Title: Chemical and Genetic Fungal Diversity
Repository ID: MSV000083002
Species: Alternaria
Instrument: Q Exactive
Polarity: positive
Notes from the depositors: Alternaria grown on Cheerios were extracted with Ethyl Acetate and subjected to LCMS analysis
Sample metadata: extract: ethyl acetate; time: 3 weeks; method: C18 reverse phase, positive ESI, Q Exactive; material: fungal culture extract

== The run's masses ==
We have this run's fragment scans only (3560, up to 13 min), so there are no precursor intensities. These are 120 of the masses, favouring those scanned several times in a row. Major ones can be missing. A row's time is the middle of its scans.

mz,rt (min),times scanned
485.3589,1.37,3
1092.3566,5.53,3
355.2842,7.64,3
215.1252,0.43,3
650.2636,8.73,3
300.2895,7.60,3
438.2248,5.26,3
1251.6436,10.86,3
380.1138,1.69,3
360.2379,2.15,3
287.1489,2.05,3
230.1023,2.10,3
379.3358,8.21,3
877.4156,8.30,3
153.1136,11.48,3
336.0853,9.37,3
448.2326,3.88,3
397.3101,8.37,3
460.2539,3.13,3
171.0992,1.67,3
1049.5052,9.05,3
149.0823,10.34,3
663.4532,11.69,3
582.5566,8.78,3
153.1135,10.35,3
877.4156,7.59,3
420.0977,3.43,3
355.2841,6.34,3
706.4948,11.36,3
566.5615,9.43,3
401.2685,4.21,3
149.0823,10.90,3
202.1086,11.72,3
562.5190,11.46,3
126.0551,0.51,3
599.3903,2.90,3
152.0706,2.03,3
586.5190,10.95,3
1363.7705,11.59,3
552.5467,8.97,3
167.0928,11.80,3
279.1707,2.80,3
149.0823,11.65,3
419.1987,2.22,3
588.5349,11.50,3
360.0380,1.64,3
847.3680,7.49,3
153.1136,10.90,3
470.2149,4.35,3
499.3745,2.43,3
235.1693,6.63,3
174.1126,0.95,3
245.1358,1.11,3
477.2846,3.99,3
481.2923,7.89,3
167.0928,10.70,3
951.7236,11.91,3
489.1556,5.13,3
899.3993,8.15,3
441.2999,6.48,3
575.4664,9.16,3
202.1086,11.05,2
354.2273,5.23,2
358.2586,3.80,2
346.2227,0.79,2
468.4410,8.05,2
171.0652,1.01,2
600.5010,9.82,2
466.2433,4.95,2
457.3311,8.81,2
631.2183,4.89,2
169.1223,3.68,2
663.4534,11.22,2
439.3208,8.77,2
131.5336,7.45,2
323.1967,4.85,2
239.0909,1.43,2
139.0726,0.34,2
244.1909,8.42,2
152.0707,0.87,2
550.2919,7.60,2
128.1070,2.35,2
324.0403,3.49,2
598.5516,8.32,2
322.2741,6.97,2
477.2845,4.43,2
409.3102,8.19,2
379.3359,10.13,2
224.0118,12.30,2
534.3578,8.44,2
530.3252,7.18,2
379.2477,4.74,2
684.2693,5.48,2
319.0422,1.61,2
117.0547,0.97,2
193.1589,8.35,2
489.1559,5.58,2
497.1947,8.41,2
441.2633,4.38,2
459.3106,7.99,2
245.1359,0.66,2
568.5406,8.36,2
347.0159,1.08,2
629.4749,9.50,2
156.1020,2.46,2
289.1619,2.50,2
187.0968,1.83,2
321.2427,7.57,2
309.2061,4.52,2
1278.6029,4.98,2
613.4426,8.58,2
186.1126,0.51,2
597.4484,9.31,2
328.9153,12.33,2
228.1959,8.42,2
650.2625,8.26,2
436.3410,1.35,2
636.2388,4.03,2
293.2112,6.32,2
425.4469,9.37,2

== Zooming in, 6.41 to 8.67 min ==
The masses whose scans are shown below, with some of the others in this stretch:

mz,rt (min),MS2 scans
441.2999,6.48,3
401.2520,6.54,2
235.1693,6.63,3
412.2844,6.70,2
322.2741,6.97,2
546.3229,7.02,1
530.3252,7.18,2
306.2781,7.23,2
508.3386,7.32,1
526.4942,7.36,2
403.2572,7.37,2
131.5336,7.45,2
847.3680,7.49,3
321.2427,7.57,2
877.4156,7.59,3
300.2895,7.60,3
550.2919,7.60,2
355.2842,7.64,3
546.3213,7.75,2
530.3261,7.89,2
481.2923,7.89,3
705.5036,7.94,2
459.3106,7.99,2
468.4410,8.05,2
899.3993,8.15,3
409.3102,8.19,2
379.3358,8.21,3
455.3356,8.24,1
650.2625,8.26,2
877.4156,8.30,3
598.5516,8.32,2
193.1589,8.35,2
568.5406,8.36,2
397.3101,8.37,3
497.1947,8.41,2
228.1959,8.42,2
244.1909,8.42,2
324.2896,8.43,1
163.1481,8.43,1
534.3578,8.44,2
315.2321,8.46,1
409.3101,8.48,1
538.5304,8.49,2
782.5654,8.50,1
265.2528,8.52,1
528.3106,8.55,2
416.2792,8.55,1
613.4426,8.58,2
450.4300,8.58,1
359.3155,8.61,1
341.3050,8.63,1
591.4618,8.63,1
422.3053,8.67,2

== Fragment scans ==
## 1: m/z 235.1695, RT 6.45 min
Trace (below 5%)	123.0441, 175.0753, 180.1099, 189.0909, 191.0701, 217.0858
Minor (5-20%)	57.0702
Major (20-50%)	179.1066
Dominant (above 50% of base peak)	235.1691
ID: Likely 3,5-Ditert-butyl-4-hydroxybenzaldehyde, CC(C)(C)c1cc(C=O)cc(C(C)(C)C)c1O (C15H22O2, [M+H]+).
Ranked candidates for C15H22O2 [M+H]+: 3,5-Ditert-butyl-4-hydroxybenzaldehyde, CC(C)(C)c1cc(C=O)cc(C(C)(C)C)c1O, p=0.87; 3,5-Di-tert-butylsalicylaldehyde, CC(C)(C)c1cc(C=O)c(O)c(C(C)(C)C)c1, p=0.06; other, p=0.07
Fragment ions: 235.1691: C15H23O2+ (precursor); 179.1066: C11H15O2+; 123.0441: C7H7O2+; 57.0702: C4H9+

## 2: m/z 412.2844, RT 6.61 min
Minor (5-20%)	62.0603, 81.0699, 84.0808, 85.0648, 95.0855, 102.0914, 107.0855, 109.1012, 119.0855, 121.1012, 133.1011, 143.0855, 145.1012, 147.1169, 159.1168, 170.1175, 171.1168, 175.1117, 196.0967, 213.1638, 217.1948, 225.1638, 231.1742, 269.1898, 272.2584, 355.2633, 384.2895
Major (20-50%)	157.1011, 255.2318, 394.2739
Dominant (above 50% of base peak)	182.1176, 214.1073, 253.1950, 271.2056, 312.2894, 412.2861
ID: The ion is C26H38NO3+. Likely class: Prenol lipids.
Fragment ions: 412.2861: C26H38NO3+ (precursor); 394.2739: C26H36NO2+; 384.2895: C25H38NO2+; 355.2633: C24H35O2+; 271.2056: C19H27O+; 269.1898: C19H25O+; 255.2318: C16H31O2+; 253.1950: C19H25+; 231.1742: C16H23O+; 225.1638: C17H21+; 217.1948: C16H25+; 213.1638: C16H21+; 196.0967: C10H14NO3+; 182.1176: C10H16NO2+; 175.1117: C12H15O+; 171.1168: C13H15+; 170.1175: C9H16NO2+; 159.1168: C12H15+; 157.1011: C12H13+; 147.1169: C11H15+; 145.1012: C11H13+; 143.0855: C11H11+; 133.1011: C10H13+; 119.0855: C9H11+; 109.1012: C8H13+; 107.0855: C8H11+; 102.0914: C5H12NO+; 95.0855: C7H11+; 85.0648: C5H9O+; 84.0808: C5H10N+; 81.0699: C6H9+; 62.0603: C2H8NO+

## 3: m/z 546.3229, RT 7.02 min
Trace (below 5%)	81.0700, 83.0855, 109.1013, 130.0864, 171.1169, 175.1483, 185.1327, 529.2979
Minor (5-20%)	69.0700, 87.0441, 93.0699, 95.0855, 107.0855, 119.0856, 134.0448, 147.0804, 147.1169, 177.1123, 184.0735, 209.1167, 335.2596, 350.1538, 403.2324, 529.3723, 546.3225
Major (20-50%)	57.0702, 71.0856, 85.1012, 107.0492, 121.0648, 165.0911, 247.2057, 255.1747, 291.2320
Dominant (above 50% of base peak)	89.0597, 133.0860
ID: Tentative composition C34H44NO5+.
Fragment ions: 546.3225: C34H44NO5+ (precursor); 291.2320: C19H31O2+; 255.1747: C18H23O+; 247.2057: C17H27O+; 209.1167: C12H17O3+; 185.1327: C14H17+; 175.1483: C13H19+; 171.1169: C13H15+; 165.0911: C10H13O2+; 147.1169: C11H15+; 147.0804: C10H11O+; 134.0448: C4H8NO4+; 130.0864: C6H12NO2+; 121.0648: C8H9O+; 119.0856: C9H11+; 109.1013: C8H13+; 107.0855: C8H11+; 107.0492: C7H7O+; 95.0855: C7H11+; 93.0699: C7H9+; 87.0441: C4H7O2+; 85.1012: C6H13+; 83.0855: C6H11+; 81.0700: C6H9+; 71.0856: C5H11+; 69.0700: C5H9+; 57.0702: C4H9+

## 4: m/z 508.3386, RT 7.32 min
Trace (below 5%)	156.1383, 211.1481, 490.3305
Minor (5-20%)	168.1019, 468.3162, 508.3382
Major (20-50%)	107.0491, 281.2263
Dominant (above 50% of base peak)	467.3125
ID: Ranked ion formulas (unconfirmed): C25H51NO7P+, score 0.62; C27H46N3O6+, score 0.16. If C25H51NO7P+: fragment formulas: 490.3305 C25H49NO6P+, 467.3125 C23H48O7P+, 211.1481 C16H19+, 168.1019 C9H14NO2+, 156.1383 C9H18NO+, 107.0491 C7H7O+. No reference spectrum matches.

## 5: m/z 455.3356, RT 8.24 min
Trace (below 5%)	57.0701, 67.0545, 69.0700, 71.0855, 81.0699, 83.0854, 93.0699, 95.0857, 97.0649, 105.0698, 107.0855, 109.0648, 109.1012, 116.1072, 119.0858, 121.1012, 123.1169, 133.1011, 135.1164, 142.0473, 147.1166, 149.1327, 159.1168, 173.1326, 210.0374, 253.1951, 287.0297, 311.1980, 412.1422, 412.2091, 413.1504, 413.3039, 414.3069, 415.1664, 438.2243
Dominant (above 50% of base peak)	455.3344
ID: Fragments with one fitting formula: 173.1326 C13H17+, 159.1168 C12H15+, 149.1327 C11H17+, 147.1166 C11H15+, 135.1164 C10H15+, 133.1011 C10H13+, 123.1169 C9H15+, 119.0858 C9H11+, 116.1072 C6H14NO+, 109.1012 C8H13+, 109.0648 C7H9O+, 107.0855 C8H11+, 105.0698 C8H9+, 97.0649 C6H9O+, 95.0857 C7H11+, 93.0699 C7H9+, 83.0854 C6H11+, 81.0699 C6H9+, 71.0855 C5H11+, 69.0700 C5H9+, 67.0545 C5H7+, 57.0701 C4H9+. No confident formula. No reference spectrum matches.

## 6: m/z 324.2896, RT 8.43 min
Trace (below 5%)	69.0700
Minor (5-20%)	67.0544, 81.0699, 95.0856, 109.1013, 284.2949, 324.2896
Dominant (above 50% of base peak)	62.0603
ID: [M+H]+ of NAE 18:2, C20H37NO2.
Fragment ions: 324.2896: C20H38NO2+ (precursor); 109.1013: C8H13+; 95.0856: C7H11+; 81.0699: C6H9+; 69.0700: C5H9+; 67.0544: C5H7+; 62.0603: C2H8NO+

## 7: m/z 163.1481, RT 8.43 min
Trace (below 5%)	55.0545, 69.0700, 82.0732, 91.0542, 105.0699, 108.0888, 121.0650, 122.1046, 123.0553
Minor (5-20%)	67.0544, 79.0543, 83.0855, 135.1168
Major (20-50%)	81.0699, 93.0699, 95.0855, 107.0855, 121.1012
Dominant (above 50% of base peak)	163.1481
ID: The ion is C12H19+.
Fragment ions: 163.1481: C12H19+ (precursor); 135.1168: C10H15+; 107.0855: C8H11+; 105.0699: C8H9+; 95.0855: C7H11+; 93.0699: C7H9+; 91.0542: C7H7+; 83.0855: C6H11+; 81.0699: C6H9+; 79.0543: C6H7+; 69.0700: C5H9+; 67.0544: C5H7+; 55.0545: C4H7+

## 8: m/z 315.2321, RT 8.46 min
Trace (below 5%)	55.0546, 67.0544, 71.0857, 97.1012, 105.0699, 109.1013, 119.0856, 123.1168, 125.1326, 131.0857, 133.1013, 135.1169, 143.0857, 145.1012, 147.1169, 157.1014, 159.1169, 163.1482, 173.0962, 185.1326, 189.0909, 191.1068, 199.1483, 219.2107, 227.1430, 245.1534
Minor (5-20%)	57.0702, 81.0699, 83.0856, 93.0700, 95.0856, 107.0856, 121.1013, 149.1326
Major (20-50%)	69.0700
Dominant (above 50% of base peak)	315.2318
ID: The ion is C21H31O2+.
Fragment ions: 315.2318: C21H31O2+ (precursor); 245.1534: C16H21O2+; 227.1430: C16H19O+; 219.2107: C16H27+; 199.1483: C15H19+; 191.1068: C12H15O2+; 189.0909: C12H13O2+; 185.1326: C14H17+; 173.0962: C12H13O+; 163.1482: C12H19+; 159.1169: C12H15+; 157.1014: C12H13+; 149.1326: C11H17+; 147.1169: C11H15+; 145.1012: C11H13+; 143.0857: C11H11+; 135.1169: C10H15+; 133.1013: C10H13+; 131.0857: C10H11+; 125.1326: C9H17+; 123.1168: C9H15+; 119.0856: C9H11+; 109.1013: C8H13+; 107.0856: C8H11+; 105.0699: C8H9+; 97.1012: C7H13+; 95.0856: C7H11+; 93.0700: C7H9+; 83.0856: C6H11+; 81.0699: C6H9+; 71.0857: C5H11+; 69.0700: C5H9+; 67.0544: C5H7+; 57.0702: C4H9+; 55.0546: C4H7+

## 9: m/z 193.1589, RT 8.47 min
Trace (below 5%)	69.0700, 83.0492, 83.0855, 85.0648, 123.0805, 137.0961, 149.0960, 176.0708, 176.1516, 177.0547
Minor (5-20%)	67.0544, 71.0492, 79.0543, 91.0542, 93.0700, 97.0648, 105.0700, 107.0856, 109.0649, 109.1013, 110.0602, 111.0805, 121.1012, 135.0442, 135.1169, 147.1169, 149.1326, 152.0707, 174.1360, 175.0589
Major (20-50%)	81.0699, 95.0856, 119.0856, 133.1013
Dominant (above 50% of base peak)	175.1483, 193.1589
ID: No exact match. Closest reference: 12-Hydroxy lauric acid, O=C(O)CCCCCCCCCCCO ([M+H-2H2O]+ 181.1587), shifted by +12.0000 (+C). Ion formula C13H21O+. The link is tentative.
Fragment ions: 193.1589: C13H21O+ (precursor); 175.1483: C13H19+; 149.1326: C11H17+; 147.1169: C11H15+; 137.0961: C9H13O+; 135.1169: C10H15+; 133.1013: C10H13+; 123.0805: C8H11O+; 119.0856: C9H11+; 111.0805: C7H11O+; 109.1013: C8H13+; 109.0649: C7H9O+; 107.0856: C8H11+; 105.0700: C8H9+; 97.0648: C6H9O+; 95.0856: C7H11+; 93.0700: C7H9+; 91.0542: C7H7+; 85.0648: C5H9O+; 83.0855: C6H11+; 83.0492: C5H7O+; 81.0699: C6H9+; 79.0543: C6H7+; 71.0492: C4H7O+; 69.0700: C5H9+; 67.0544: C5H7+

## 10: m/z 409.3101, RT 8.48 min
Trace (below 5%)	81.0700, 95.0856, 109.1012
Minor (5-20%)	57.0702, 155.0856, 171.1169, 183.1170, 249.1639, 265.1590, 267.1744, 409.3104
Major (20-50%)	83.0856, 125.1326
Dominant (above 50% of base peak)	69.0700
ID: The ion is C28H41O2+.
Ranked candidates for C28H40O2 [M+H]+: Tricholimbrin C, Cc1c2c(cc3c1CCC1(C)C3C(=O)CC1C(C)C=CC(C)C(C)C)CCC(O)C2, p=0.08; Citreoanthrasteroide A, Cc1c2c(cc3c1C(=O)CC1(C)C3CCC1C(C)C=CC(C)C(C)C)CCC(O)C2, p=0.03; other, p=0.89
Fragment ions: 409.3104: C28H41O2+ (precursor); 267.1744: C19H23O+; 265.1590: C19H21O+; 249.1639: C19H21+; 183.1170: C14H15+; 171.1169: C13H15+; 155.0856: C12H11+; 125.1326: C9H17+; 109.1012: C8H13+; 95.0856: C7H11+; 83.0856: C6H11+; 81.0700: C6H9+; 69.0700: C5H9+; 57.0702: C4H9+

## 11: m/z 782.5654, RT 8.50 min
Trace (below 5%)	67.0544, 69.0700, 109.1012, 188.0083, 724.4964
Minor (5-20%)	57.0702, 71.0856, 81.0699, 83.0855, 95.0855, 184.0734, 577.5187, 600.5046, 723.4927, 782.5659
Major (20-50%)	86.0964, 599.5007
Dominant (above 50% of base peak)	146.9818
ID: [M+Na]+ of PC 34:1, C42H82NO8P.
Fragment ions: 782.5659: C42H82NNaO8P+ (precursor); 723.4927: C39H73NaO8P+; 599.5007: C37H68NaO4+; 188.0083: C4H8NNaO4P+; 146.9818: C2H5NaO4P+; 109.1012: C8H13+; 95.0855: C7H11+; 86.0964: C5H12N+; 83.0855: C6H11+; 81.0699: C6H9+; 71.0856: C5H11+; 69.0700: C5H9+; 67.0544: C5H7+; 57.0702: C4H9+

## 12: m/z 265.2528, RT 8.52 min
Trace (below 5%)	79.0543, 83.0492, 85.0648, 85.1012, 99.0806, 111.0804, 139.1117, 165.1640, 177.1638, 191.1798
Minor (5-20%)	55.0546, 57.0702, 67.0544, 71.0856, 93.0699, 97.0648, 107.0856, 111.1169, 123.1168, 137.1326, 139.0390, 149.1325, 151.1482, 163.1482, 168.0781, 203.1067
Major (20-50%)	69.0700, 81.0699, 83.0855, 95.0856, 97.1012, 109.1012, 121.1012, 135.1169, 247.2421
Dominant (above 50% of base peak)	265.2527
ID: FA 18:1, C18H34O2, [M+H-H2O]+ (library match). Class: fatty acid.
Fragment ions: 265.2527: C18H33O+ (precursor); 247.2421: C18H31+; 191.1798: C14H23+; 177.1638: C13H21+; 165.1640: C12H21+; 163.1482: C12H19+; 151.1482: C11H19+; 149.1325: C11H17+; 139.1117: C9H15O+; 137.1326: C10H17+; 135.1169: C10H15+; 123.1168: C9H15+; 111.1169: C8H15+; 111.0804: C7H11O+; 109.1012: C8H13+; 107.0856: C8H11+; 99.0806: C6H11O+; 97.1012: C7H13+; 97.0648: C6H9O+; 95.0856: C7H11+; 93.0699: C7H9+; 85.1012: C6H13+; 85.0648: C5H9O+; 83.0855: C6H11+; 81.0699: C6H9+; 79.0543: C6H7+; 71.0856: C5H11+; 69.0700: C5H9+; 67.0544: C5H7+; 57.0702: C4H9+; 55.0546: C4H7+

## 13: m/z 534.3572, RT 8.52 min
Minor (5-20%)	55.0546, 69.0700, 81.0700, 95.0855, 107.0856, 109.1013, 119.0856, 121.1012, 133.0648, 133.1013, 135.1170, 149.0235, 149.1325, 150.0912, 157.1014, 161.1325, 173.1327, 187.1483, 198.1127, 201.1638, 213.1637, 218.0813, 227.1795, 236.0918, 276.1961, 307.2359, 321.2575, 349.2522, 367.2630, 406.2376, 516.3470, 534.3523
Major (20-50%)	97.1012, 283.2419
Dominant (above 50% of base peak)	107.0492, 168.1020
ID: Formula only (level 4): ion C34H48NO4+; adduct uncertain.
Fragment ions: 534.3523: C34H48NO4+ (precursor); 516.3470: C34H46NO3+; 406.2376: C26H32NO3+; 367.2630: C25H35O2+; 349.2522: C25H33O+; 321.2575: C24H33+; 283.2419: C21H31+; 276.1961: C17H26NO2+; 236.0918: C12H14NO4+; 227.1795: C17H23+; 218.0813: C12H12NO3+; 213.1637: C16H21+; 201.1638: C15H21+; 198.1127: C10H16NO3+; 187.1483: C14H19+; 173.1327: C13H17+; 168.1020: C9H14NO2+; 161.1325: C12H17+; 157.1014: C12H13+; 150.0912: C9H12NO+; 149.1325: C11H17+; 149.0235: C8H5O3+; 135.1170: C10H15+; 133.1013: C10H13+; 133.0648: C9H9O+; 119.0856: C9H11+; 109.1013: C8H13+; 107.0856: C8H11+; 107.0492: C7H7O+; 97.1012: C7H13+; 95.0855: C7H11+; 81.0700: C6H9+; 69.0700: C5H9+; 55.0546: C4H7+

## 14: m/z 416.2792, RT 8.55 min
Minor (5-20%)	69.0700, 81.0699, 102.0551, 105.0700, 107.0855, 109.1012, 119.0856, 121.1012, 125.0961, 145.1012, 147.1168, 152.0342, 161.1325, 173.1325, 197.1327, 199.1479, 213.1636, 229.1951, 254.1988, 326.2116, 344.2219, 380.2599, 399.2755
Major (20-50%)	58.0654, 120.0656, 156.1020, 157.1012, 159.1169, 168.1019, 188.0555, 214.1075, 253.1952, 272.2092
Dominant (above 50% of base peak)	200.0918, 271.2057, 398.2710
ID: Ion C25H38NO4+, likely [M+H]+ of C25H37NO4; structure open.
Ranked candidates for C25H37NO4 [M+H]+: CC1CC(C)C2C(C=CC(C3(C)OC3C)C2C(=O)C2=C(O)C(C(C)C)N(C)C2=O)C1, p=0.34; other, p=0.66
Fragment ions: 344.2219: C21H30NO3+; 326.2116: C21H28NO2+; 271.2057: C19H27O+; 253.1952: C19H25+; 229.1951: C17H25+; 214.1075: C10H16NO4+; 213.1636: C16H21+; 200.0918: C9H14NO4+; 199.1479: C15H19+; 197.1327: C15H17+; 173.1325: C13H17+; 168.1019: C9H14NO2+; 161.1325: C12H17+; 159.1169: C12H15+; 157.1012: C12H13+; 156.1020: C8H14NO2+; 152.0342: C7H6NO3+; 147.1168: C11H15+; 145.1012: C11H13+; 125.0961: C8H13O+; 120.0656: C4H10NO3+; 119.0856: C9H11+; 109.1012: C8H13+; 107.0855: C8H11+; 105.0700: C8H9+; 102.0551: C4H8NO2+; 81.0699: C6H9+; 69.0700: C5H9+; 58.0654: C3H8N+

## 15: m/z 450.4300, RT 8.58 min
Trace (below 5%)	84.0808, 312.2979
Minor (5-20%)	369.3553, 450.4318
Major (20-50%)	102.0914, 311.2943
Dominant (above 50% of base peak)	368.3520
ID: The ion is C29H56NO2+.
Fragment ions: 450.4318: C29H56NO2+ (precursor); 368.3520: C23H46NO2+; 311.2943: C20H39O2+; 102.0914: C5H12NO+; 84.0808: C5H10N+

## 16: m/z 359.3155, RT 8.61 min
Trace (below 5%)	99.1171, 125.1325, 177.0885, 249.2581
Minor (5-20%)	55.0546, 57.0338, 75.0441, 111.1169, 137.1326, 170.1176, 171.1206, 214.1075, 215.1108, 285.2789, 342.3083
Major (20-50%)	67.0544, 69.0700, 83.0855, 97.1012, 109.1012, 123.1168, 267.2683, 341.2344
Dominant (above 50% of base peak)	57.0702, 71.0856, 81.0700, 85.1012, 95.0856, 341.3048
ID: Ion C21H43O4+, likely [M+H]+ of C21H42O4; structure open. Likely class: Glycerolipids.
Fragment ions: 341.3048: C21H41O3+; 285.2789: C18H37O2+; 267.2683: C18H35O+; 249.2581: C18H33+; 137.1326: C10H17+; 125.1325: C9H17+; 123.1168: C9H15+; 111.1169: C8H15+; 109.1012: C8H13+; 99.1171: C7H15+; 97.1012: C7H13+; 95.0856: C7H11+; 85.1012: C6H13+; 83.0855: C6H11+; 81.0700: C6H9+; 75.0441: C3H7O2+; 71.0856: C5H11+; 69.0700: C5H9+; 67.0544: C5H7+; 57.0702: C4H9+; 57.0338: C3H5O+; 55.0546: C4H7+

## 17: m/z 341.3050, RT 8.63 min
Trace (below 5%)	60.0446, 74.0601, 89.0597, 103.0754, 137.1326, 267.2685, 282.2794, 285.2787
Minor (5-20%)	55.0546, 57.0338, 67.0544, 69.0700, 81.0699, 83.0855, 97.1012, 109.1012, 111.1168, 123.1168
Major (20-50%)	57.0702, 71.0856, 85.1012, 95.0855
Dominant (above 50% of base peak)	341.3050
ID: Elutes with scan 16, and the two masses fit one molecule, C21H42O4, as [M+H]+ there and [M+H-H2O]+ here. So this ion is probably C21H41O3+.
Fragment ions: 341.3050: C21H41O3+ (precursor); 285.2787: C18H37O2+; 267.2685: C18H35O+; 137.1326: C10H17+; 123.1168: C9H15+; 111.1168: C8H15+; 109.1012: C8H13+; 103.0754: C5H11O2+; 97.1012: C7H13+; 95.0855: C7H11+; 85.1012: C6H13+; 83.0855: C6H11+; 81.0699: C6H9+; 71.0856: C5H11+; 69.0700: C5H9+; 67.0544: C5H7+; 57.0702: C4H9+; 57.0338: C3H5O+; 55.0546: C4H7+

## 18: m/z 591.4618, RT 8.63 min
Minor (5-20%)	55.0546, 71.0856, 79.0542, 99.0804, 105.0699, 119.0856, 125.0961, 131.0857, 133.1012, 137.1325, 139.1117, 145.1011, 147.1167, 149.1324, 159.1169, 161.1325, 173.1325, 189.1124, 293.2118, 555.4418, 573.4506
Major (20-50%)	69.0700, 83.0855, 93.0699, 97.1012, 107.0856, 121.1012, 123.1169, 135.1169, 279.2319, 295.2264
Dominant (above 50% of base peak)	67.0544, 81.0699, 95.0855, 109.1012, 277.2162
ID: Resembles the [M+H]+ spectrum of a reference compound (CC(=O)OC(C)(C)C1CCC(C)(C2CCC3(C)C2CCC2C4(C)CCC(O)C(C)(C)C4CCC23C)O1, m/z 503.4095); the precursor differs by +C4H8O2. Ion C36H63O6+, neutral C36H62O6. The formula is firmer than the structure.
Fragment ions: 573.4506: C36H61O5+; 555.4418: C36H59O4+; 295.2264: C18H31O3+; 293.2118: C18H29O3+; 279.2319: C18H31O2+; 277.2162: C18H29O2+; 173.1325: C13H17+; 161.1325: C12H17+; 159.1169: C12H15+; 149.1324: C11H17+; 147.1167: C11H15+; 145.1011: C11H13+; 137.1325: C10H17+; 135.1169: C10H15+; 133.1012: C10H13+; 123.1169: C9H15+; 119.0856: C9H11+; 109.1012: C8H13+; 107.0856: C8H11+; 105.0699: C8H9+; 99.0804: C6H11O+; 97.1012: C7H13+; 95.0855: C7H11+; 93.0699: C7H9+; 83.0855: C6H11+; 81.0699: C6H9+; 69.0700: C5H9+; 67.0544: C5H7+; 55.0546: C4H7+

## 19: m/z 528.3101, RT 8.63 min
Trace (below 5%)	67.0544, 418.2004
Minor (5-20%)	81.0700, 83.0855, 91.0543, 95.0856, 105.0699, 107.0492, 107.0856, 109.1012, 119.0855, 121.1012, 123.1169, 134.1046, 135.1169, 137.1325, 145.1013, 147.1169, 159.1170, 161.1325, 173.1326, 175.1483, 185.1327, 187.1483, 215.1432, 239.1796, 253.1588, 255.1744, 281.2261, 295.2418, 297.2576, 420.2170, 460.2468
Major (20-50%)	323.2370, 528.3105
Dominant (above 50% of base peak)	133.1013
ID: The ion is C34H42NO4+.
Fragment ions: 528.3105: C34H42NO4+ (precursor); 460.2468: C29H34NO4+; 420.2170: C26H30NO4+; 418.2004: C26H28NO4+; 323.2370: C23H31O+; 297.2576: C22H33+; 295.2418: C22H31+; 281.2261: C21H29+; 255.1744: C18H23O+; 253.1588: C18H21O+; 239.1796: C18H23+; 215.1432: C15H19O+; 187.1483: C14H19+; 185.1327: C14H17+; 175.1483: C13H19+; 173.1326: C13H17+; 161.1325: C12H17+; 159.1170: C12H15+; 147.1169: C11H15+; 145.1013: C11H13+; 137.1325: C10H17+; 135.1169: C10H15+; 133.1013: C10H13+; 123.1169: C9H15+; 119.0855: C9H11+; 109.1012: C8H13+; 107.0856: C8H11+; 107.0492: C7H7O+; 105.0699: C8H9+; 95.0856: C7H11+; 91.0543: C7H7+; 83.0855: C6H11+; 81.0700: C6H9+; 67.0544: C5H7+

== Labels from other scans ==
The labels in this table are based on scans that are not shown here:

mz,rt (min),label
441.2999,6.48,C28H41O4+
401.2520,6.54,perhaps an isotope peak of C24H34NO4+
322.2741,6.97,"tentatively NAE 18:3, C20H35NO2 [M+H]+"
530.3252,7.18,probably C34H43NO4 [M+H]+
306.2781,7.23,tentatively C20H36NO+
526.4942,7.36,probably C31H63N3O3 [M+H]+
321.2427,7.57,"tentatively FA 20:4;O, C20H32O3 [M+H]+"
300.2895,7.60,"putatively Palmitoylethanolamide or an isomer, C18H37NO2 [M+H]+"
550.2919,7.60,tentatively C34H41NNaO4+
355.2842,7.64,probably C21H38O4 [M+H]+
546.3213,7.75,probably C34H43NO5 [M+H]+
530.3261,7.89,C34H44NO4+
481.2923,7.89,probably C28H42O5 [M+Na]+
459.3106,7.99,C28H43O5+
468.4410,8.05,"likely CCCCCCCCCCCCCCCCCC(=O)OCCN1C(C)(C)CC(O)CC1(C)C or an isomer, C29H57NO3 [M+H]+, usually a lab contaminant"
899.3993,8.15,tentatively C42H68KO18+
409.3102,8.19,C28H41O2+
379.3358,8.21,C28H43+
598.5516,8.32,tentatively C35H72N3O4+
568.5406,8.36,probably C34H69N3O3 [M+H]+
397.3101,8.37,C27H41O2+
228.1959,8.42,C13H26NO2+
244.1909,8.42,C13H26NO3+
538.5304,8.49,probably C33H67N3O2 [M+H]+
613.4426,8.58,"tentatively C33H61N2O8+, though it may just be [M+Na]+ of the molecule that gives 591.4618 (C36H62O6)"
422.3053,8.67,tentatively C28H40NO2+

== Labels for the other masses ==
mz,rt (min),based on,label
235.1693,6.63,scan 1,"likely 3,5-Ditert-butyl-4-hydroxybenzaldehyde, C15H22O2 [M+H]+, usually a lab contaminant"
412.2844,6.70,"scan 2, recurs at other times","C26H38NO3+ (perhaps background, or a peak's tail)"
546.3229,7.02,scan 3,tentatively C34H44NO5+
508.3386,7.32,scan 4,unlabelled
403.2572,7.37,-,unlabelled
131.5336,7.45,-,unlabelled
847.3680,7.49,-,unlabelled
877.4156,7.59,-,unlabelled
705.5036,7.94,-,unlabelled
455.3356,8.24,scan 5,unlabelled
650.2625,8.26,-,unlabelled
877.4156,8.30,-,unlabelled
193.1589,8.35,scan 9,C13H21O+
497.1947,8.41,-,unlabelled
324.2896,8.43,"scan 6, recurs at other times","NAE 18:2, C20H37NO2 [M+H]+ (perhaps background, or a peak's tail)"
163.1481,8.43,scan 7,C12H19+
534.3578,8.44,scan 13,C34H48NO4+
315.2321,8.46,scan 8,C21H31O2+
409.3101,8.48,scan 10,C28H41O2+
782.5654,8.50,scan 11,"PC 34:1, C42H82NO8P [M+Na]+"
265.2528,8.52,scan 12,"putatively FA 18:1, C18H34O2 [M+H-H2O]+"
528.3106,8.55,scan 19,C34H42NO4+
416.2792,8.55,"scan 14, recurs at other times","probably C25H37NO4 [M+H]+ (perhaps background, or a peak's tail)"
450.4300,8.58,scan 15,C29H56NO2+
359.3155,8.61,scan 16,probably C21H42O4 [M+H]+
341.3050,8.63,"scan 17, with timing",probably [M+H-H2O]+ of the molecule that gives 359.3155 (C21H42O4)
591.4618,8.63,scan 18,probably C36H62O6 [M+H]+

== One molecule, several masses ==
- At 8.61 min, 2 masses probably come from one molecule, C21H42O4: 359.3155 [M+H]+ and 341.3050 [M+H-H2O]+.